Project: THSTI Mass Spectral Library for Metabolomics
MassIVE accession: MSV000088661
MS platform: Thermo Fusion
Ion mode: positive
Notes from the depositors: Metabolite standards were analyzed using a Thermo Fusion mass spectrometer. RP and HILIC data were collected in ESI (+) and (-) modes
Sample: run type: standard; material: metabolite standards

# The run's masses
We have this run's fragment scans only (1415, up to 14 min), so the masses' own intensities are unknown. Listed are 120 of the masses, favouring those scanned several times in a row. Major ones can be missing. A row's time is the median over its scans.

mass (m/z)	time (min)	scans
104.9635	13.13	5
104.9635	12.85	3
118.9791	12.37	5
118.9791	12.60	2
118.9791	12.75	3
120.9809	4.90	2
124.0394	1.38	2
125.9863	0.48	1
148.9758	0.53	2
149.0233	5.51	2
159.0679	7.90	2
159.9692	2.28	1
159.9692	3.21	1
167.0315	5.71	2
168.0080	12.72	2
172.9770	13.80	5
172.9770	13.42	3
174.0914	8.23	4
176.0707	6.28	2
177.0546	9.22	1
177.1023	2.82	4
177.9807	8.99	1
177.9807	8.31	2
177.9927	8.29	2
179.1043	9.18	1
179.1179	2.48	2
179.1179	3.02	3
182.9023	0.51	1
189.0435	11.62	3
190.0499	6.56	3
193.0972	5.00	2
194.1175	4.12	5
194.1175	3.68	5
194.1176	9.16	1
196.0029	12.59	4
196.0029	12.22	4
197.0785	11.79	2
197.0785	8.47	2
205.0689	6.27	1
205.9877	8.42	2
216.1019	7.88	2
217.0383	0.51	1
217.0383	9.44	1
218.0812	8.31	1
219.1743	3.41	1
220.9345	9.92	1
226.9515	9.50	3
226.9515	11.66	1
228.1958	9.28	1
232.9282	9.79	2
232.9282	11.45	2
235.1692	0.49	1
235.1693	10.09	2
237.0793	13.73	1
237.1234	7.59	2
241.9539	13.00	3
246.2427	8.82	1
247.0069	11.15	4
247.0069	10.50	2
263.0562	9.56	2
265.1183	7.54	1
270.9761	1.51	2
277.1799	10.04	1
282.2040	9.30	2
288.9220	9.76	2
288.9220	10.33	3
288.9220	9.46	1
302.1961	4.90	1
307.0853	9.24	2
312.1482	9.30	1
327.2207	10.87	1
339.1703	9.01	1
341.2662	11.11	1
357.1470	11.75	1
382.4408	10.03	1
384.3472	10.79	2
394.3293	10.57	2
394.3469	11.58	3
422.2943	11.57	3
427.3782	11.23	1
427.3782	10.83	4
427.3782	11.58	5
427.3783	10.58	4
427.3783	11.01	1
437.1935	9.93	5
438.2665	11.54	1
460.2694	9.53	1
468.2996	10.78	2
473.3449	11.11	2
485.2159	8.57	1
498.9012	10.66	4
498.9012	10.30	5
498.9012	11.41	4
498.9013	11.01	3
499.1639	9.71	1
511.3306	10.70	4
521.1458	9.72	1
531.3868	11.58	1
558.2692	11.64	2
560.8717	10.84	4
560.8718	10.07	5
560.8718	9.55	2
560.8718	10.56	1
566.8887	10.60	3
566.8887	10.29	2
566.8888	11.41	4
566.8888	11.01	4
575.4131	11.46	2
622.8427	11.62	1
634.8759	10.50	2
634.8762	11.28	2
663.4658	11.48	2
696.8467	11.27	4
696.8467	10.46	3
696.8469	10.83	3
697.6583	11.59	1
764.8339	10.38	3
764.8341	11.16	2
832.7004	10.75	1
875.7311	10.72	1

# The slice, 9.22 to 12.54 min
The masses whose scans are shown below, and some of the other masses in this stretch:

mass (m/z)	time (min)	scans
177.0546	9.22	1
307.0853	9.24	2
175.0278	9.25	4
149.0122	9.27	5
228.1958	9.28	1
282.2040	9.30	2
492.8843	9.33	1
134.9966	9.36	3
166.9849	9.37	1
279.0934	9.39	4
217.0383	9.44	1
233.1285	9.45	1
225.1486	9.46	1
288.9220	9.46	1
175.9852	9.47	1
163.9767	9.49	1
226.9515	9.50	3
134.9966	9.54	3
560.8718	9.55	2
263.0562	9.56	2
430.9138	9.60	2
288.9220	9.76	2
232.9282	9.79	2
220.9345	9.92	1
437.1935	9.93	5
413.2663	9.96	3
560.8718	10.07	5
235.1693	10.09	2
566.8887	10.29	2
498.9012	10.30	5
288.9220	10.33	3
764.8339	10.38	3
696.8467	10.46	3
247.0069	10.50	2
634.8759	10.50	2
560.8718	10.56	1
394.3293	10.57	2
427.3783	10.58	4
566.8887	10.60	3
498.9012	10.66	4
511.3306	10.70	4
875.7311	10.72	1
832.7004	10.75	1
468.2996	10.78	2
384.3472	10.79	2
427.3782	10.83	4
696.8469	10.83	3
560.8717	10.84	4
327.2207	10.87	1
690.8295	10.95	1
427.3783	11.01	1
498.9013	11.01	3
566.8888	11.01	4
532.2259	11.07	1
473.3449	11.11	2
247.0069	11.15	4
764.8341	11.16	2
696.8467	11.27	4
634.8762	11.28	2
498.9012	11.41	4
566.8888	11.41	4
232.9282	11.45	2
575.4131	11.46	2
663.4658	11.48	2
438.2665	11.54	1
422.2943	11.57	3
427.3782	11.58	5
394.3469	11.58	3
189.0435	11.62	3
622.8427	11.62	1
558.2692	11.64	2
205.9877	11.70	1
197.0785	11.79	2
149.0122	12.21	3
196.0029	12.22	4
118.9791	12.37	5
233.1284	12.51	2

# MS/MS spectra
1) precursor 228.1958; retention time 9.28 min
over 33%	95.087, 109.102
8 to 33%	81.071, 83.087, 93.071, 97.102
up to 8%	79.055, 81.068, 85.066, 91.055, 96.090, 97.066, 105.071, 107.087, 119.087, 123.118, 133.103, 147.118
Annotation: Composition C13H26NO2+; not identified further. This scan alone may not settle the call.

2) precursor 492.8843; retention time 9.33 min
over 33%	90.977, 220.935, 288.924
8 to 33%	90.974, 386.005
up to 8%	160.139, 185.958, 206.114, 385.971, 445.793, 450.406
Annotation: Reads as inorganic or metal-containing ion.

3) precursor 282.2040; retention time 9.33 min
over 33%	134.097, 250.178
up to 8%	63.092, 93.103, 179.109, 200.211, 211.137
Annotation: Precursor loses CH4O to 250.178. Formula: undetermined. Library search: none.

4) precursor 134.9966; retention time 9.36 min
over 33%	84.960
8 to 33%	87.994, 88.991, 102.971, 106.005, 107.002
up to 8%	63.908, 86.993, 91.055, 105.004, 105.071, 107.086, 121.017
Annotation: Reads as calcium adduct ion (CaC2H7O4+).

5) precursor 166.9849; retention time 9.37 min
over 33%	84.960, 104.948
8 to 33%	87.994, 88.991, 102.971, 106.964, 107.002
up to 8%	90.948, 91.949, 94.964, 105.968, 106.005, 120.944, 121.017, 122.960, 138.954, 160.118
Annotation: Reads as inorganic or metal-containing ion.

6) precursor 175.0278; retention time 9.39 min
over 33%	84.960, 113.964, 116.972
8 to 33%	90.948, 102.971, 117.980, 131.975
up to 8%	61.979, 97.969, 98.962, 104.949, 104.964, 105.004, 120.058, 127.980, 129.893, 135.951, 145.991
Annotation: Reads as inorganic or metal-containing ion.

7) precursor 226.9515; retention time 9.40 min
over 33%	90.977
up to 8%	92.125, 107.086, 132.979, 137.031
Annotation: Reads as salt cluster ion.

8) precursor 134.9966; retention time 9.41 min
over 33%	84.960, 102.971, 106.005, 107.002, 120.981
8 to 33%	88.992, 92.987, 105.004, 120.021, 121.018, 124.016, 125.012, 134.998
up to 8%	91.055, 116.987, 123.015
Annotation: Reads as calcium adduct ion (CaC2H7O4+).

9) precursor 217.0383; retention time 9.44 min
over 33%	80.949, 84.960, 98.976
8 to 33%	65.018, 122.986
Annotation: Reads as inorganic or metal-containing ion.

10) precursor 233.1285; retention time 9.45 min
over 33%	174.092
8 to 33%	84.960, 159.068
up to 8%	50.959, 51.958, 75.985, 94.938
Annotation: Likely formula C13H16N2O2 ([M+H]+, ion C13H17N2O2+).
Peak assignments: 174.092 = C11H12NO+ (loss of C2H5NO) | 159.068 = C10H9NO+•
Structure candidates for C13H16N2O2 [M+H]+, most likely first: Melatonin, COc1ccc2[nH]cc(CCNC(C)=O)c2c1: 15% | other: 85%

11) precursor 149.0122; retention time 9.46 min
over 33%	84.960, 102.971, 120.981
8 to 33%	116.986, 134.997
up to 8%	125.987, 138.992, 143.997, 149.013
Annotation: Reads as inorganic or metal-containing ion.

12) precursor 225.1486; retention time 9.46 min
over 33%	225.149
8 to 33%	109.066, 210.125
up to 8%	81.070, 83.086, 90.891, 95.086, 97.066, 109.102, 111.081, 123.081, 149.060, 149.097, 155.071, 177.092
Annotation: Likely formula C13H20O3 ([M+H]+, ion C13H21O3+).
Peak assignments: 225.149 = C13H21O3+ (precursor) | 210.125 = C12H18O3+• | 177.092 = C11H13O2+ | 149.097 = C10H13O+ (loss of C3H8O2) | 123.081 = C8H11O+ (loss of C5H10O2) | 111.081 = C7H11O+ (loss of C6H10O2) | 109.102 = C8H13+ (loss of C5H8O3) | 109.066 = C7H9O+ (loss of C6H12O2) | 97.066 = C6H9O+ (loss of C7H12O2) | 95.086 = C7H11+ (loss of C6H10O3) | 83.086 = C6H11+ (loss of C7H10O3) | 81.070 = C6H9+ (loss of C7H12O3)

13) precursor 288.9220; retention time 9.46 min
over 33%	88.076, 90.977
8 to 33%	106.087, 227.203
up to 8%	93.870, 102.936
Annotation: Reads as inorganic or metal-containing ion.

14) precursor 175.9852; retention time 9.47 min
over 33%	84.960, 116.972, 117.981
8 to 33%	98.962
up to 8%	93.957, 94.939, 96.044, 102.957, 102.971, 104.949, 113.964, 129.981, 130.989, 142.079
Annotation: Reads as inorganic or metal-containing ion.

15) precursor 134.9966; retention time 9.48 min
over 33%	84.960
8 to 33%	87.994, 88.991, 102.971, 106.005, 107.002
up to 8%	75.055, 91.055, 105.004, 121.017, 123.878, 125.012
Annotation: Reads as calcium adduct ion (CaC2H7O4+).

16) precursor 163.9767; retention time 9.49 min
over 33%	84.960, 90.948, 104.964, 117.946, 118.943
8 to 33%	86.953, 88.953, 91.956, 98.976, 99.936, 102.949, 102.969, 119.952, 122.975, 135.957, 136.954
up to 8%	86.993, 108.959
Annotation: Reads as inorganic or metal-containing ion.

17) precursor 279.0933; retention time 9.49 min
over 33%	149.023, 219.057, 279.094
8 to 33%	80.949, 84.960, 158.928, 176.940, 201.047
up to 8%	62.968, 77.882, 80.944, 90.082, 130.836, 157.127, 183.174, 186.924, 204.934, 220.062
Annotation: Composition C18H16OP+; not identified further. Much of the strong signal is not assigned to this ion.

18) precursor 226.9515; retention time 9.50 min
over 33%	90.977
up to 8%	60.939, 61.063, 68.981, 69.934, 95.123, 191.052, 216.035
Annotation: Reads as salt cluster ion.

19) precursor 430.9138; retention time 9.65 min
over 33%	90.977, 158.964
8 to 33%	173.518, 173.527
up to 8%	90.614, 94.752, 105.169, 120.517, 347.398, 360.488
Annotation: Reads as salt cluster ion. This scan alone may not settle the call.

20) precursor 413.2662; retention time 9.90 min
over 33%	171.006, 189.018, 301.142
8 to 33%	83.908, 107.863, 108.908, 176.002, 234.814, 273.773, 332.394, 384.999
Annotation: Composition C24H38NaO4+; not identified further.

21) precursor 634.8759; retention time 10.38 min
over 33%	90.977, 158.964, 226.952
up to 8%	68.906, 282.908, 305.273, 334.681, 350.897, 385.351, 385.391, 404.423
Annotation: Reads as salt cluster ion.

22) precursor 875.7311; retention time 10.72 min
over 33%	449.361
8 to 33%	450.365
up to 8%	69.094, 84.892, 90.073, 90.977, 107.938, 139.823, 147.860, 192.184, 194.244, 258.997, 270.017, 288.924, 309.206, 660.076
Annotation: [2M+Na]+ of C26H50O4; a weak lead is 2-dodecanoyloxyethyl dodecanoate, CCCCCCCCCCCC(=O)OCCOC(=O)CCCCCCCCCCC or something close to it. Another ion of the same compound would help confirm this.
Peak assignments: 449.361 = C26H50NaO4+ | 309.206 = C18H29O4+

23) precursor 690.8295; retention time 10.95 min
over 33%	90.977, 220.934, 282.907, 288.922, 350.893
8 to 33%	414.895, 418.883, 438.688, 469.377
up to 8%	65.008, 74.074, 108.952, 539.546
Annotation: Reads as inorganic or metal-containing ion.

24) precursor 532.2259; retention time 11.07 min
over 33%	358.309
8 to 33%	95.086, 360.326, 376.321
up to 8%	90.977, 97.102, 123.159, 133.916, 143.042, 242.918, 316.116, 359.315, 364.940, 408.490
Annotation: Formula: undetermined. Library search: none.

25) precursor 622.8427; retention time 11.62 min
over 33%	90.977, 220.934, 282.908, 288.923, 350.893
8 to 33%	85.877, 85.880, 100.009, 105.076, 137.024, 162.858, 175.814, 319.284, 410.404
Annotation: Reads as inorganic or metal-containing ion.

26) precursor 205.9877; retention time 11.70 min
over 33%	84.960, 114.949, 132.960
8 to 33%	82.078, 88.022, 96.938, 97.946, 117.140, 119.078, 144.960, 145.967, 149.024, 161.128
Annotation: Reads as inorganic or metal-containing ion.

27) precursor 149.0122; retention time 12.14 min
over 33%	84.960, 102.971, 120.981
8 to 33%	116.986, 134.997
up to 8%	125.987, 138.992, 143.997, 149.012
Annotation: Reads as inorganic or metal-containing ion.

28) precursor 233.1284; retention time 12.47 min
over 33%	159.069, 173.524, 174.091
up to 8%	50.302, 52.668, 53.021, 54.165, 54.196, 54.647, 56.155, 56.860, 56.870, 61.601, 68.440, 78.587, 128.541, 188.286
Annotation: Likely formula C13H16N2O2 ([M+H]+, ion C13H17N2O2+).

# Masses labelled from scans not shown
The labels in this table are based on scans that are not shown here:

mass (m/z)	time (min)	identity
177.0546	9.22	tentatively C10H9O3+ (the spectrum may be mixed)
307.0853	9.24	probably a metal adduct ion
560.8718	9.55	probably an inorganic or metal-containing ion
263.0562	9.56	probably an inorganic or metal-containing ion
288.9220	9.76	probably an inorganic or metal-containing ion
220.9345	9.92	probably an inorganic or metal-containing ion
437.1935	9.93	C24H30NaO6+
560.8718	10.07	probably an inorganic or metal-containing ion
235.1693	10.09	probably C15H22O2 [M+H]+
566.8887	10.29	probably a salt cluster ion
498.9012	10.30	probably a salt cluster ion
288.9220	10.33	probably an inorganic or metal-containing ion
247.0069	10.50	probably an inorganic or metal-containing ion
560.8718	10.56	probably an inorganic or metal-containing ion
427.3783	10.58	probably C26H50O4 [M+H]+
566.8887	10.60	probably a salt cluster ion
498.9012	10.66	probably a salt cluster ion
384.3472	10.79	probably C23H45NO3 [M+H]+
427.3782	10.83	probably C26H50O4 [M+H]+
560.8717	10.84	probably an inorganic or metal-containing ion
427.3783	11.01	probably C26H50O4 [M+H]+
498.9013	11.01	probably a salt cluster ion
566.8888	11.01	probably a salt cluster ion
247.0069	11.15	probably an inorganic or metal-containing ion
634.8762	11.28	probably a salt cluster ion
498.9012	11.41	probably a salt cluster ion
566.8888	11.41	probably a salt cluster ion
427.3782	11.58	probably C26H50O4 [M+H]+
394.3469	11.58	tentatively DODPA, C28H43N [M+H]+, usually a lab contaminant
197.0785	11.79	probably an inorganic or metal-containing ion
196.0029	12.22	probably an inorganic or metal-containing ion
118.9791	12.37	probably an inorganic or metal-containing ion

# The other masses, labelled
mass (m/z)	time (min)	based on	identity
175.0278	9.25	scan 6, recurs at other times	probably an inorganic or metal-containing ion (perhaps background, or a peak's tail)
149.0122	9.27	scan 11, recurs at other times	probably an inorganic or metal-containing ion (perhaps background, or a peak's tail)
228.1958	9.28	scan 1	probably C13H26NO2+
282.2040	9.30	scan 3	not assigned
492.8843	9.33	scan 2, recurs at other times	probably an inorganic or metal-containing ion (perhaps background, or a peak's tail)
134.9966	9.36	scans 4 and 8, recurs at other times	probably a calcium adduct ion (perhaps background, or a peak's tail)
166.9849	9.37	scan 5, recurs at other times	probably an inorganic or metal-containing ion (perhaps background, or a peak's tail)
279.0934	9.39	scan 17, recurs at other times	probably C18H16OP+ (the spectrum may be mixed) (perhaps background, or a peak's tail)
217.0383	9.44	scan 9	probably an inorganic or metal-containing ion
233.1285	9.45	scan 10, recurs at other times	probably C13H16N2O2 [M+H]+ (perhaps background, or a peak's tail)
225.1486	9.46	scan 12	probably C13H20O3 [M+H]+
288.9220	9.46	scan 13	probably an inorganic or metal-containing ion
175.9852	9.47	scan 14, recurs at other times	probably an inorganic or metal-containing ion (perhaps background, or a peak's tail)
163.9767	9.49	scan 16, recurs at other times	probably an inorganic or metal-containing ion (perhaps background, or a peak's tail)
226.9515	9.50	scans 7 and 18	probably a salt cluster ion
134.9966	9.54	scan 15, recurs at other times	probably a calcium adduct ion (perhaps background, or a peak's tail)
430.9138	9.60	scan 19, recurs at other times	probably a salt cluster ion (perhaps background, or a peak's tail)
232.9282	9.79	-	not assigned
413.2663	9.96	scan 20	probably C24H38NaO4+
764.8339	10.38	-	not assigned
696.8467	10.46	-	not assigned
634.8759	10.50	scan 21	probably a salt cluster ion
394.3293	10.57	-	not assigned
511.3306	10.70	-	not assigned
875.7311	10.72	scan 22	tentatively 2-dodecanoyloxyethyl dodecanoate or an isomer, C26H50O4 [2M+Na]+, usually a lab contaminant
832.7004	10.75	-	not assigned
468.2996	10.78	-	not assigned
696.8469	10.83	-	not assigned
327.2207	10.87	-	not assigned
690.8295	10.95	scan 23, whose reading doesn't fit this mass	not assigned
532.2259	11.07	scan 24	not assigned
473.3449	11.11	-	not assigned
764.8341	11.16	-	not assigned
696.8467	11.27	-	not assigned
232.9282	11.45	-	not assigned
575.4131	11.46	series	likely an ethoxylated polymer, in a series 44.026 Da apart in neutral mass
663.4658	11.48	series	likely an ethoxylated polymer, in a series 44.026 Da apart in neutral mass
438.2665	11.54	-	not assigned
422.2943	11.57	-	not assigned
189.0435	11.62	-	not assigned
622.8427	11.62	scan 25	probably an inorganic or metal-containing ion
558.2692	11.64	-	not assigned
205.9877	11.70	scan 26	probably an inorganic or metal-containing ion
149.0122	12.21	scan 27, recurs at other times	probably an inorganic or metal-containing ion (perhaps background, or a peak's tail)
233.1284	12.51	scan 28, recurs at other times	probably C13H16N2O2 [M+H]+ (perhaps background, or a peak's tail)